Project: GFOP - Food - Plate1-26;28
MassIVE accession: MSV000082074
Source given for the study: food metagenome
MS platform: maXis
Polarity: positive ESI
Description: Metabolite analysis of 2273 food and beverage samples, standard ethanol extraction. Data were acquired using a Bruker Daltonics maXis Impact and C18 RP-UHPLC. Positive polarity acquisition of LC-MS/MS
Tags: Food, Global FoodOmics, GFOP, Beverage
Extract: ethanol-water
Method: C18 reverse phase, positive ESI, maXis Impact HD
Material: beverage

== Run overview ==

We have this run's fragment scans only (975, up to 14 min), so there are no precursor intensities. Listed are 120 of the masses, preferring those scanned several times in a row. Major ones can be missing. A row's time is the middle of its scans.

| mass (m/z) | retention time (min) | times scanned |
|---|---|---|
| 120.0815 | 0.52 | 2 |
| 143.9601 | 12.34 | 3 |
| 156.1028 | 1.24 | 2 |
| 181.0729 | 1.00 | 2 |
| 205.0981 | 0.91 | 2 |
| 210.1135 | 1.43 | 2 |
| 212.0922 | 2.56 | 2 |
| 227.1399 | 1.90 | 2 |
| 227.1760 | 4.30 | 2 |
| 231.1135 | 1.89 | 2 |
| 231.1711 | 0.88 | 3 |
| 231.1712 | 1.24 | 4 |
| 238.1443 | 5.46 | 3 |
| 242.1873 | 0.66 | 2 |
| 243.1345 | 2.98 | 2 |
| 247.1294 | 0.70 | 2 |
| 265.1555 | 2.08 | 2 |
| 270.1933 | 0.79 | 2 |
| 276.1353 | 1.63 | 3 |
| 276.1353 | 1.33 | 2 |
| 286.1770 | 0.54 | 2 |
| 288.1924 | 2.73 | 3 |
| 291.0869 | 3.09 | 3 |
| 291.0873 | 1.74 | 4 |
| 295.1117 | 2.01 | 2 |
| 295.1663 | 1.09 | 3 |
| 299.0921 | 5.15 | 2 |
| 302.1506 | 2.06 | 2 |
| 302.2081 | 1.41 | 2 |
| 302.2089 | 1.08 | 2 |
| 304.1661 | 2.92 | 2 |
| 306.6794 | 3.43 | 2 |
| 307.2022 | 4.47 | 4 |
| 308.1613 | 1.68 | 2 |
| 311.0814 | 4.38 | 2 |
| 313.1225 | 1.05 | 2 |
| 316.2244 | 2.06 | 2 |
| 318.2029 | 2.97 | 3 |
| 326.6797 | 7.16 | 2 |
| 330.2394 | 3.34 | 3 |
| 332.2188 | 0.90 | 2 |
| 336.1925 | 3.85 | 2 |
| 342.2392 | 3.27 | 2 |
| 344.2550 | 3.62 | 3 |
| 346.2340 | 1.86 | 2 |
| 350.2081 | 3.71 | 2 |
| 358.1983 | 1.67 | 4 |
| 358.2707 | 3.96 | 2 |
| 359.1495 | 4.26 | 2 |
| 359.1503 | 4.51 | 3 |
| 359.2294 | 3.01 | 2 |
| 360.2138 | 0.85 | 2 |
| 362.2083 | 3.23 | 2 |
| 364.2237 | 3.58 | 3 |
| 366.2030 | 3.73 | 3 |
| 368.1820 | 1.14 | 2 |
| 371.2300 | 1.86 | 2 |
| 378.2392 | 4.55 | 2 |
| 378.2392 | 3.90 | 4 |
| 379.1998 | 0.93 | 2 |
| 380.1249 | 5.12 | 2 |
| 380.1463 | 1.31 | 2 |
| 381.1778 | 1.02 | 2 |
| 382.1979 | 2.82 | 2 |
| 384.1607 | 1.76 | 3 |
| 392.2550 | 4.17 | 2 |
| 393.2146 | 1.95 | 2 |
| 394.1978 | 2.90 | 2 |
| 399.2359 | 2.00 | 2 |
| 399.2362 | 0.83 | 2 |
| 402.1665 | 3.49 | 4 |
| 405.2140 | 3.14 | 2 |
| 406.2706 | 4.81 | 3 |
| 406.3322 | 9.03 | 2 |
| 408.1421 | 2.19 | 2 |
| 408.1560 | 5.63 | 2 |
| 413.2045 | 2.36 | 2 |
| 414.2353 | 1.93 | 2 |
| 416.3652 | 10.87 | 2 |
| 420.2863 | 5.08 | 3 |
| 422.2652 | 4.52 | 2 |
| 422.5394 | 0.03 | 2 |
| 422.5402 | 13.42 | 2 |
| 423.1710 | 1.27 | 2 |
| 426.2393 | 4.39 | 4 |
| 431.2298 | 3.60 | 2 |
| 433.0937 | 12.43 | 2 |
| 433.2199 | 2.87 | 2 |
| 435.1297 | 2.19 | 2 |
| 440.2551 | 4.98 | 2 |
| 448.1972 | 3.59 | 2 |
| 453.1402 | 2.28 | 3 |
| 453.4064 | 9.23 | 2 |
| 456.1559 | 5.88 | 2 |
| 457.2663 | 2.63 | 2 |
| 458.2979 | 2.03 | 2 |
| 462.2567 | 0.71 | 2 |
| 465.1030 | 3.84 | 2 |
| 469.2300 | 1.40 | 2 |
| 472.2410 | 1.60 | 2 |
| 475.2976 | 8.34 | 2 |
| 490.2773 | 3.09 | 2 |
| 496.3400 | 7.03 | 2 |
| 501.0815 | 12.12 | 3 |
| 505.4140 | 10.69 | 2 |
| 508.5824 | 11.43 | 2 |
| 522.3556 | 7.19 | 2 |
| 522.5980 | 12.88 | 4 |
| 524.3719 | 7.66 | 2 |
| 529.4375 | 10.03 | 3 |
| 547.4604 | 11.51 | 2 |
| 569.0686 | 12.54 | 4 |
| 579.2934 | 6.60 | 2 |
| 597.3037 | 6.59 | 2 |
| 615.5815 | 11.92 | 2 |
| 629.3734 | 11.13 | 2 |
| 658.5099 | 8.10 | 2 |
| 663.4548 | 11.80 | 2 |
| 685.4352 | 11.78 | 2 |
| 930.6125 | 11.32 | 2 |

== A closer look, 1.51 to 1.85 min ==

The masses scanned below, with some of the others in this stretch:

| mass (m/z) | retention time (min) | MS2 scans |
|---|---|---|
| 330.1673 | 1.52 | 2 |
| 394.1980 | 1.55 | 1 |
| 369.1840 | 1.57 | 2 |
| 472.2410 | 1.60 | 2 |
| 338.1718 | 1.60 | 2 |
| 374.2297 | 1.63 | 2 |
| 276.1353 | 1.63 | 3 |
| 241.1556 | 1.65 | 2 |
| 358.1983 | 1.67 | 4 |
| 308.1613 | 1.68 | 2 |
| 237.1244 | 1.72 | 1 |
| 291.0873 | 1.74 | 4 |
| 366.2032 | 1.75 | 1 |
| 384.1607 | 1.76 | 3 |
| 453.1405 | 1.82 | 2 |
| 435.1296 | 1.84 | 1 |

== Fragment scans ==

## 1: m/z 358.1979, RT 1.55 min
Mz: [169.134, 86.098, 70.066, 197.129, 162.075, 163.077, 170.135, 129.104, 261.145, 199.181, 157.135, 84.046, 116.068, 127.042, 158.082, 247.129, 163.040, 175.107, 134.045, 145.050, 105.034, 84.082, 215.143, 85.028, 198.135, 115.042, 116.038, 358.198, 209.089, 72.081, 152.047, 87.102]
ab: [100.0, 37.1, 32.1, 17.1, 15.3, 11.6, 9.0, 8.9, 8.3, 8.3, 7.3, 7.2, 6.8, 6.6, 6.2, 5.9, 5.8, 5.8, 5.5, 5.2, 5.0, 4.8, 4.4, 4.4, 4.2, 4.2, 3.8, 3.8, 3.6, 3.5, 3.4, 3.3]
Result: C16H28N3O6+; most likely C16H27N3O6 as [M+H]+. No structure assigned.
Assigned peaks: 358.198 C16H28N3O6+ precursor | 261.145 C11H21N2O5+ loss of C5H7NO | 247.129 C10H19N2O5+ loss of C6H9NO | 199.181 C11H23N2O+ loss of C5H5NO5 | 197.129 C10H17N2O2+ loss of C6H11NO4 | 169.134 C9H17N2O+ loss of C7H11NO5 | 163.040 C9H7O3+ | 158.082 C7H12NO3+ | 157.135 C8H17N2O+ | 145.050 C6H9O4+ | 134.045 C4H8NO4+ | 129.104 C6H13N2O+ | 105.034 C7H5O+ | 86.098 C5H12N+ | 85.028 C4H5O2+ | 84.082 C5H10N+ | 70.066 C4H8N+

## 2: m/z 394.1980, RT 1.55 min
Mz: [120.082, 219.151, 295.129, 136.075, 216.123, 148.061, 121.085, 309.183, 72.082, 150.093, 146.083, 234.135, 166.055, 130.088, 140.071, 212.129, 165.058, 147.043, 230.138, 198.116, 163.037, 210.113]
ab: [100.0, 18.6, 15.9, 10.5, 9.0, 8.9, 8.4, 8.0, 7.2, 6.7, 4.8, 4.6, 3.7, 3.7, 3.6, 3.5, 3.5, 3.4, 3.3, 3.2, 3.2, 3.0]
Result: C19H28N3O6+; most likely C19H27N3O6 as [M+H]+. No structure assigned.
Assigned peaks: 309.183 C16H25N2O4+ loss of C3H3NO2 | 295.129 C14H19N2O5+ loss of C5H9NO | 234.135 C10H20NO5+ loss of C9H8N2O | 219.151 C13H19N2O+ loss of C6H9NO5 | 216.123 C10H18NO4+ loss of C9H10N2O2 | 148.061 C5H10NO4+
Candidates for C19H27N3O6 [M+H]+, with the chance of each: Val-Phe-Glu, CC(C)C(N)C(=O)NC(Cc1ccccc1)C(=O)NC(CCC(=O)O)C(=O)O 0.05 | Phe-Glu-Val, CC(C)C(NC(=O)C(CCC(=O)O)NC(=O)C(N)Cc1ccccc1)C(=O)O 0.05 | Phe-Val-Glu, CC(C)C(NC(=O)C(N)Cc1ccccc1)C(=O)NC(CCC(=O)O)C(=O)O 0.04 | Glu-Phe-Val, CC(C)C(NC(=O)C(Cc1ccccc1)NC(=O)C(N)CCC(=O)O)C(=O)O 0.04 | something else 0.82

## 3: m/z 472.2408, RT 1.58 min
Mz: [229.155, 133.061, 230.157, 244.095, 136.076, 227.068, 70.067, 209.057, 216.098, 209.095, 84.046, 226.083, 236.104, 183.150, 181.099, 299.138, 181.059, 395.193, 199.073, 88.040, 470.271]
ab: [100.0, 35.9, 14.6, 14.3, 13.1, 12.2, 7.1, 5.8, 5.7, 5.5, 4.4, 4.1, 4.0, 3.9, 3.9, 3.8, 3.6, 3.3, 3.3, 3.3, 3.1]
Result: C20H34N5O8+; most likely C20H33N5O8 as [M+H]+. No structure assigned.
Assigned peaks: 244.095 C9H14N3O5+ | 236.104 C11H14N3O3+ | 229.155 C11H21N2O3+ | 227.068 C9H11N2O5+ | 226.083 C9H12N3O4+ | 216.098 C8H14N3O4+ | 209.057 C9H9N2O4+ | 136.076 C8H10NO+ | 133.061 C4H9N2O3+

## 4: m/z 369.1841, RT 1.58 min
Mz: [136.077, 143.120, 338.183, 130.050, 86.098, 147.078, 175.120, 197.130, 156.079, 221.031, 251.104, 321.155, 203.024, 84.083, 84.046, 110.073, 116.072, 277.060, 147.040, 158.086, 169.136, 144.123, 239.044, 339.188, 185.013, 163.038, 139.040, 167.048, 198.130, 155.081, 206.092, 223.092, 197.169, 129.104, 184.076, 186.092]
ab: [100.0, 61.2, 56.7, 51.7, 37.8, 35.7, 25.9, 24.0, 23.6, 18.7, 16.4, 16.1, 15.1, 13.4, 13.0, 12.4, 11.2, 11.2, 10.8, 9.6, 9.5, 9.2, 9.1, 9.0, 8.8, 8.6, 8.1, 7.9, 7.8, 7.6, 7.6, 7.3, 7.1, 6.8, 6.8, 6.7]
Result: Low-mass fragments fit 136.077 C8H10NO+, 130.050 C5H8NO3+, 129.104 C6H13N2O+, 116.072 C5H10NO2+. Possible markers: 136.077 (tyrosine immonium).

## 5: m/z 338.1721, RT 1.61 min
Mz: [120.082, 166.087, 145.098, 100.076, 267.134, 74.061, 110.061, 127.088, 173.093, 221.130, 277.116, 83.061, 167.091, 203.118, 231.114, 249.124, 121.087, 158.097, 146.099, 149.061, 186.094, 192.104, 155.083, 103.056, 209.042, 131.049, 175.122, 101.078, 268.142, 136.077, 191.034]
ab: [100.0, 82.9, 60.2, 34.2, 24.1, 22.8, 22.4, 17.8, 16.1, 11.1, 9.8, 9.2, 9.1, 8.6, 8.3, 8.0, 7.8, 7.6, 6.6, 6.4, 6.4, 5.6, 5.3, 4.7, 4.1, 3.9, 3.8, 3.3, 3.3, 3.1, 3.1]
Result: [M+H]+ of C16H23N3O5; a weak lead is Ala-Thr-Phe, CC(N)C(=O)NC(C(=O)NC(Cc1ccccc1)C(=O)O)C(C)O or something close to it.
Assigned peaks: 267.134 C13H19N2O4+ loss of C3H5NO | 249.124 C13H17N2O3+ loss of C3H7NO2 | 231.114 C13H15N2O2+ loss of C3H9NO3 | 221.130 C12H17N2O2+ loss of C4H7NO3 | 203.118 C12H15N2O+ loss of C4H9NO4 | 192.104 C11H14NO2+ loss of C5H10N2O3 | 173.093 C7H13N2O3+ loss of C9H11NO2 | 166.087 C9H12NO2+ loss of C7H12N2O3 | 158.097 C11H12N+ loss of C5H12N2O5 | 155.083 C7H11N2O2+ loss of C9H13NO3 | 149.061 C9H9O2+ loss of C7H15N3O3 | 145.098 C6H13N2O2+ loss of C10H11NO3 | 127.088 C6H11N2O+ | 110.061 C6H8NO+ | 100.076 C5H10NO+ | 83.061 C4H7N2+ | 74.061 C3H8NO+

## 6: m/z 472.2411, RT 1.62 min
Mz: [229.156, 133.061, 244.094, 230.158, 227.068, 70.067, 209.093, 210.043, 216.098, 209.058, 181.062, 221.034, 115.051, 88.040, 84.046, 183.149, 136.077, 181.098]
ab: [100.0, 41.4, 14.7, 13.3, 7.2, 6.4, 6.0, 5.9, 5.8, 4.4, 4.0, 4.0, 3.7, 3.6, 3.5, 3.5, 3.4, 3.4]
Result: Composition C20H34N5O8+; not identified further.
Assigned peaks: 244.094 C9H14N3O5+ | 229.156 C11H21N2O3+ | 227.068 C9H11N2O5+ | 216.098 C8H14N3O4+ | 209.093 C10H13N2O3+ | 181.062 C8H9N2O3+ | 133.061 C4H9N2O3+

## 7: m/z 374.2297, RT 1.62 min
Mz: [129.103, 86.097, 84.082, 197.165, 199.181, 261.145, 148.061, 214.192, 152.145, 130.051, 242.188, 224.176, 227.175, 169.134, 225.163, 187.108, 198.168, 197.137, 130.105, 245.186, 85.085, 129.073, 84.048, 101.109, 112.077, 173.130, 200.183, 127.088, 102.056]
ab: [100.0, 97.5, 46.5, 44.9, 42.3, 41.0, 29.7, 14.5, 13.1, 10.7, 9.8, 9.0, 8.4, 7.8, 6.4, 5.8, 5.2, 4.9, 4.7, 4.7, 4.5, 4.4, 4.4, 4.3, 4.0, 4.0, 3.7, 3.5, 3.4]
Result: C17H32N3O6+; most likely C17H31N3O6 as [M+H]+. No structure assigned. This scan alone may not settle the call.
Assigned peaks: 261.145 C11H21N2O5+ loss of C6H11NO | 245.186 C12H25N2O3+ loss of C5H7NO3 | 242.188 C12H24N3O2+ loss of C5H8O4 | 227.175 C12H23N2O2+ loss of C5H9NO4 | 224.176 C12H22N3O+ loss of C5H10O5 | 214.192 C11H24N3O+ loss of C6H8O5 | 199.181 C11H23N2O+ loss of C6H9NO5 | 197.165 C11H21N2O+ loss of C6H11NO5 | 187.108 C8H15N2O3+ loss of C9H17NO3 | 169.134 C9H17N2O+ | 148.061 C5H10NO4+ | 130.051 C5H8NO3+ | 129.103 C6H13N2O+ | 101.109 C5H13N2+ | 86.097 C5H12N+ | 84.082 C5H10N+
Candidates for C17H31N3O6 [M+H]+, with the chance of each: Ile-Ile-Glu, CCC(C)C(N)C(=O)NC(C(=O)NC(CCC(=O)O)C(=O)O)C(C)CC 0.04 | Leu-Leu-Glu, CC(C)CC(N)C(=O)NC(CC(C)C)C(=O)NC(CCC(=O)O)C(=O)O 0.04 | Ile-Leu-Glu, CCC(C)C(N)C(=O)NC(CC(C)C)C(=O)NC(CCC(=O)O)C(=O)O 0.03 | something else 0.89

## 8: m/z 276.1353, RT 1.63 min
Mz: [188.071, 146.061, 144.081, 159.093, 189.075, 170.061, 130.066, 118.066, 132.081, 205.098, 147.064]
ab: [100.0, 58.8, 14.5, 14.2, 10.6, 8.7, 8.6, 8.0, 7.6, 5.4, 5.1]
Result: [M+H]+ of C14H17N3O3; probably Alanyl-tryptophan, CC(N)C(=O)NC(Cc1c[nH]c2ccccc12)C(=O)O or a near isomer.
Assigned peaks: 205.098 C11H13N2O2+ loss of C3H5NO | 188.071 C11H10NO2+ loss of C3H8N2O | 170.061 C11H8NO+ loss of C3H10N2O2 | 159.093 C10H11N2+ loss of C4H7NO3 | 146.061 C9H8NO+ loss of C5H10N2O2 | 144.081 C10H10N+ loss of C4H8N2O3 | 132.081 C9H10N+ loss of C5H8N2O3 | 130.066 C9H8N+ loss of C5H10N2O3 | 118.066 C8H8N+ loss of C6H10N2O3

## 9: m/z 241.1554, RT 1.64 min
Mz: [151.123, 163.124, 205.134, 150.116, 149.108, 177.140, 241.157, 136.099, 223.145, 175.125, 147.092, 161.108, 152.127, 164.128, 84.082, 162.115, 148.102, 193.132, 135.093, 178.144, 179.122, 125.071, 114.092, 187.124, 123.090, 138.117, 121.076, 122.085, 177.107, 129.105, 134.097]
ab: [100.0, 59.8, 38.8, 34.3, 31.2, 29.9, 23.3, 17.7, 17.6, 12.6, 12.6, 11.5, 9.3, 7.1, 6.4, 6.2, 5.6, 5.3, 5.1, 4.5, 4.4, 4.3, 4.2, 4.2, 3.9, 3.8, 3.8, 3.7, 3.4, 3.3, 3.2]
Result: C12H21N2O3+; most likely C12H20N2O3 as [M+H]+. No structure assigned. Likely class: Diazines.
Assigned peaks: 241.157 C12H21N2O3+ precursor | 223.145 C12H19N2O2+ loss of H2O | 205.134 C12H17N2O+ loss of 2 H2O | 187.124 C12H15N2+ loss of 3 H2O | 177.140 C11H17N2+ loss of CH2O2 + H2O | 163.124 C10H15N2+ loss of C2H6O3 | 161.108 C10H13N2+ | 151.123 C9H15N2+ loss of C3H6O3 | 150.116 C9H14N2+• | 149.108 C9H13N2+ loss of C3H8O3 | 147.092 C9H11N2+ | 136.099 C8H12N2+• | 135.093 C8H11N2+ loss of C4H10O3 | 125.071 C6H9N2O+ loss of C6H12O2 | 114.092 C6H12NO+ loss of C6H9NO2 | 84.082 C5H10N+ loss of C7H11NO3

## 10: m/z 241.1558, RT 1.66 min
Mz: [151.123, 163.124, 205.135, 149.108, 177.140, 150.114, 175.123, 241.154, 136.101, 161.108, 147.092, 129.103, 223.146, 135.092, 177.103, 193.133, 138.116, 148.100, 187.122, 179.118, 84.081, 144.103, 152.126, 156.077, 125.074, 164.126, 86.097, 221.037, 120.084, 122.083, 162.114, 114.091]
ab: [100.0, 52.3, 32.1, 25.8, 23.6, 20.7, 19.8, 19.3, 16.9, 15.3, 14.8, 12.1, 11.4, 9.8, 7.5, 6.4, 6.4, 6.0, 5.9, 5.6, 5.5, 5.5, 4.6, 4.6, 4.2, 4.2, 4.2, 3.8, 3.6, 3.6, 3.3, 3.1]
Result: C12H21N2O3+; most likely C12H20N2O3 as [M+H]+. No structure assigned. Likely class: Diazines.
Assigned peaks: 241.154 C12H21N2O3+ precursor | 223.146 C12H19N2O2+ loss of H2O | 205.135 C12H17N2O+ loss of 2 H2O | 193.133 C11H17N2O+ loss of CH4O2 | 179.118 C10H15N2O+ loss of C2H6O2 | 177.140 C11H17N2+ loss of CH2O2 + H2O | 177.103 C10H13N2O+ | 163.124 C10H15N2+ loss of C2H6O3 | 161.108 C10H13N2+ | 151.123 C9H15N2+ loss of C3H6O3 | 149.108 C9H13N2+ loss of C3H8O3 | 147.092 C9H11N2+ | 144.103 C7H14NO2+ loss of C5H7NO | 136.101 C8H12N2+• | 135.092 C8H11N2+ loss of C4H10O3 | 129.103 C6H13N2O+ loss of C6H8O2 | 86.097 C5H12N+ loss of C7H9NO3 | 84.081 C5H10N+ loss of C7H11NO3

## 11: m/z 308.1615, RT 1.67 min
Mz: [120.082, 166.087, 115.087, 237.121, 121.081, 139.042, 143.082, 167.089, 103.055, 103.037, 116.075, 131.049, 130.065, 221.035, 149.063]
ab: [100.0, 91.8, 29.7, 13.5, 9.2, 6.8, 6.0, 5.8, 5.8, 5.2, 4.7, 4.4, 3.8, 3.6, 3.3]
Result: C15H22N3O4+; most likely C15H21N3O4 as [M+H]+. No structure assigned.
Assigned peaks: 166.087 C9H12NO2+ loss of C6H10N2O2 | 143.082 C6H11N2O2+ loss of C9H11NO2 | 131.049 C9H7O+ loss of C6H15N3O3 | 115.087 C5H11N2O+ loss of C10H11NO3 | 103.055 C8H7+

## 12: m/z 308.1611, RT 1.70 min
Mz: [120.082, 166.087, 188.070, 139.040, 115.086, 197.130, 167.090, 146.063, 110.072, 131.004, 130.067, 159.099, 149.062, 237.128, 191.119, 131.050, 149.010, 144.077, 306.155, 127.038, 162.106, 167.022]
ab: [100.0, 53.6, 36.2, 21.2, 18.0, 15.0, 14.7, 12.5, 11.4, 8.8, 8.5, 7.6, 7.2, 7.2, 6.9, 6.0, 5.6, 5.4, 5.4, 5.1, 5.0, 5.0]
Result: Ion formula probably C15H22N3O4+.
Assigned peaks: 197.130 C10H17N2O2+ loss of C5H5NO2 | 191.119 C11H15N2O+ loss of C4H7NO3 | 166.087 C9H12NO2+ loss of C6H10N2O2 | 144.077 C5H10N3O2+ loss of C10H12O2 | 139.040 C7H7O3+ loss of C8H15N3O | 131.050 C9H7O+ loss of C6H15N3O3 | 130.067 C9H8N+ loss of C6H14N2O4 | 110.072 C5H8N3+ loss of C10H14O4

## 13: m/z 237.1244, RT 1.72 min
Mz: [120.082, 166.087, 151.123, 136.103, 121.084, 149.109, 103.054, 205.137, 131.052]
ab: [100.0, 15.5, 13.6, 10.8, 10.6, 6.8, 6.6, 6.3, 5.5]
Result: C12H17N2O3+; most likely C12H16N2O3 as [M+H]+. No structure assigned. Likely class: Carboxylic acids and derivatives.
Assigned peaks: 166.087 C9H12NO2+ loss of C3H5NO | 151.123 C9H15N2+ loss of C3H2O3 | 149.109 C9H13N2+ loss of C3H4O3 | 103.054 C8H7+ loss of C4H10N2O3

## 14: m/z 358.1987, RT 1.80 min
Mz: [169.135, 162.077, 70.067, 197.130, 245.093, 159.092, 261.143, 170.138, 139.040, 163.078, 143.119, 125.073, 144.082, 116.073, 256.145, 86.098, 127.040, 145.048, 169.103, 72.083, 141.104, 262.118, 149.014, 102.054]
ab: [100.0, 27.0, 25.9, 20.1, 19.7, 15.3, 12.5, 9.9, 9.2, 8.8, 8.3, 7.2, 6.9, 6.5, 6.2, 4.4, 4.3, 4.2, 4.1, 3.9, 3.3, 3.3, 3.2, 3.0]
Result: C16H28N3O6+; most likely C16H27N3O6 as [M+H]+. No structure assigned.
Assigned peaks: 256.145 C15H18N3O+ | 245.093 C13H13N2O3+ | 197.130 C10H17N2O2+ loss of C6H11NO4 | 169.135 C9H17N2O+ loss of C7H11NO5 | 169.103 C13H13+ | 162.077 C6H12NO4+ loss of C10H16N2O2 | 159.092 C10H11N2+ | 144.082 C10H10N+ | 143.119 C7H15N2O+ | 139.040 C7H7O3+ | 127.040 C6H7O3+ | 86.098 C5H12N+

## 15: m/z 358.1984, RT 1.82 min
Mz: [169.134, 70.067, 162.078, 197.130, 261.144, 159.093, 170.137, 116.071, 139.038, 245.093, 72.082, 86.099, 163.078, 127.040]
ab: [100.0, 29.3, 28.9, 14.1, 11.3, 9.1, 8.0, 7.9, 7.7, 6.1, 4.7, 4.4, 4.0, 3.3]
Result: C16H28N3O6+; most likely C16H27N3O6 as [M+H]+. No structure assigned.
Assigned peaks: 245.093 C13H13N2O3+ | 197.130 C10H17N2O2+ loss of C6H11NO4 | 169.134 C9H17N2O+ loss of C7H11NO5 | 162.078 C6H12NO4+ loss of C10H16N2O2 | 159.093 C10H11N2+ | 116.071 C5H10NO2+

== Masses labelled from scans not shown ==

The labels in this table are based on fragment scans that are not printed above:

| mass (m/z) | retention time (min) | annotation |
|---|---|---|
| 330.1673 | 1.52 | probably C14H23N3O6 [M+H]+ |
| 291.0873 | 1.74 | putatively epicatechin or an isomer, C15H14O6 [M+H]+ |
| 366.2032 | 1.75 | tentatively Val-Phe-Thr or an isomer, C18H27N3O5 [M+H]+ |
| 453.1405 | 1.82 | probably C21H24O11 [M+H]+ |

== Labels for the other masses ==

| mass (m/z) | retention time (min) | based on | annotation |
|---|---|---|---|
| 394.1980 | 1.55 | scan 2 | probably C19H27N3O6 [M+H]+ |
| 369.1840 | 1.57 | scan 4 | unlabelled |
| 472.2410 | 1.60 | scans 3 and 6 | probably C20H33N5O8 [M+H]+ |
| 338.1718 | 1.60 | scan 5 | tentatively Ala-Thr-Phe or an isomer, C16H23N3O5 [M+H]+ |
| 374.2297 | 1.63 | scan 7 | probably C17H31N3O6 [M+H]+ |
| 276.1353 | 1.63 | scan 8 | likely Alanyl-tryptophan or an isomer, C14H17N3O3 [M+H]+ |
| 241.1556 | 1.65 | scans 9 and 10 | probably C12H20N2O3 [M+H]+ |
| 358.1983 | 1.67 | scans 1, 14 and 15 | probably C16H27N3O6 [M+H]+ |
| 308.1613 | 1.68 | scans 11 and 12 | probably C15H21N3O4 [M+H]+ |
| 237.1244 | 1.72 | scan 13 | probably C12H16N2O3 [M+H]+ |
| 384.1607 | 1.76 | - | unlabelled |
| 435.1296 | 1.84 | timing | probably [M+H-H2O]+ of the molecule that gives 453.1405 (C21H24O11) |

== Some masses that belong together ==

- At 1.82 min, 2 masses probably come from one molecule, C21H24O11: 453.1405 [M+H]+ and 435.1296 [M+H-H2O]+.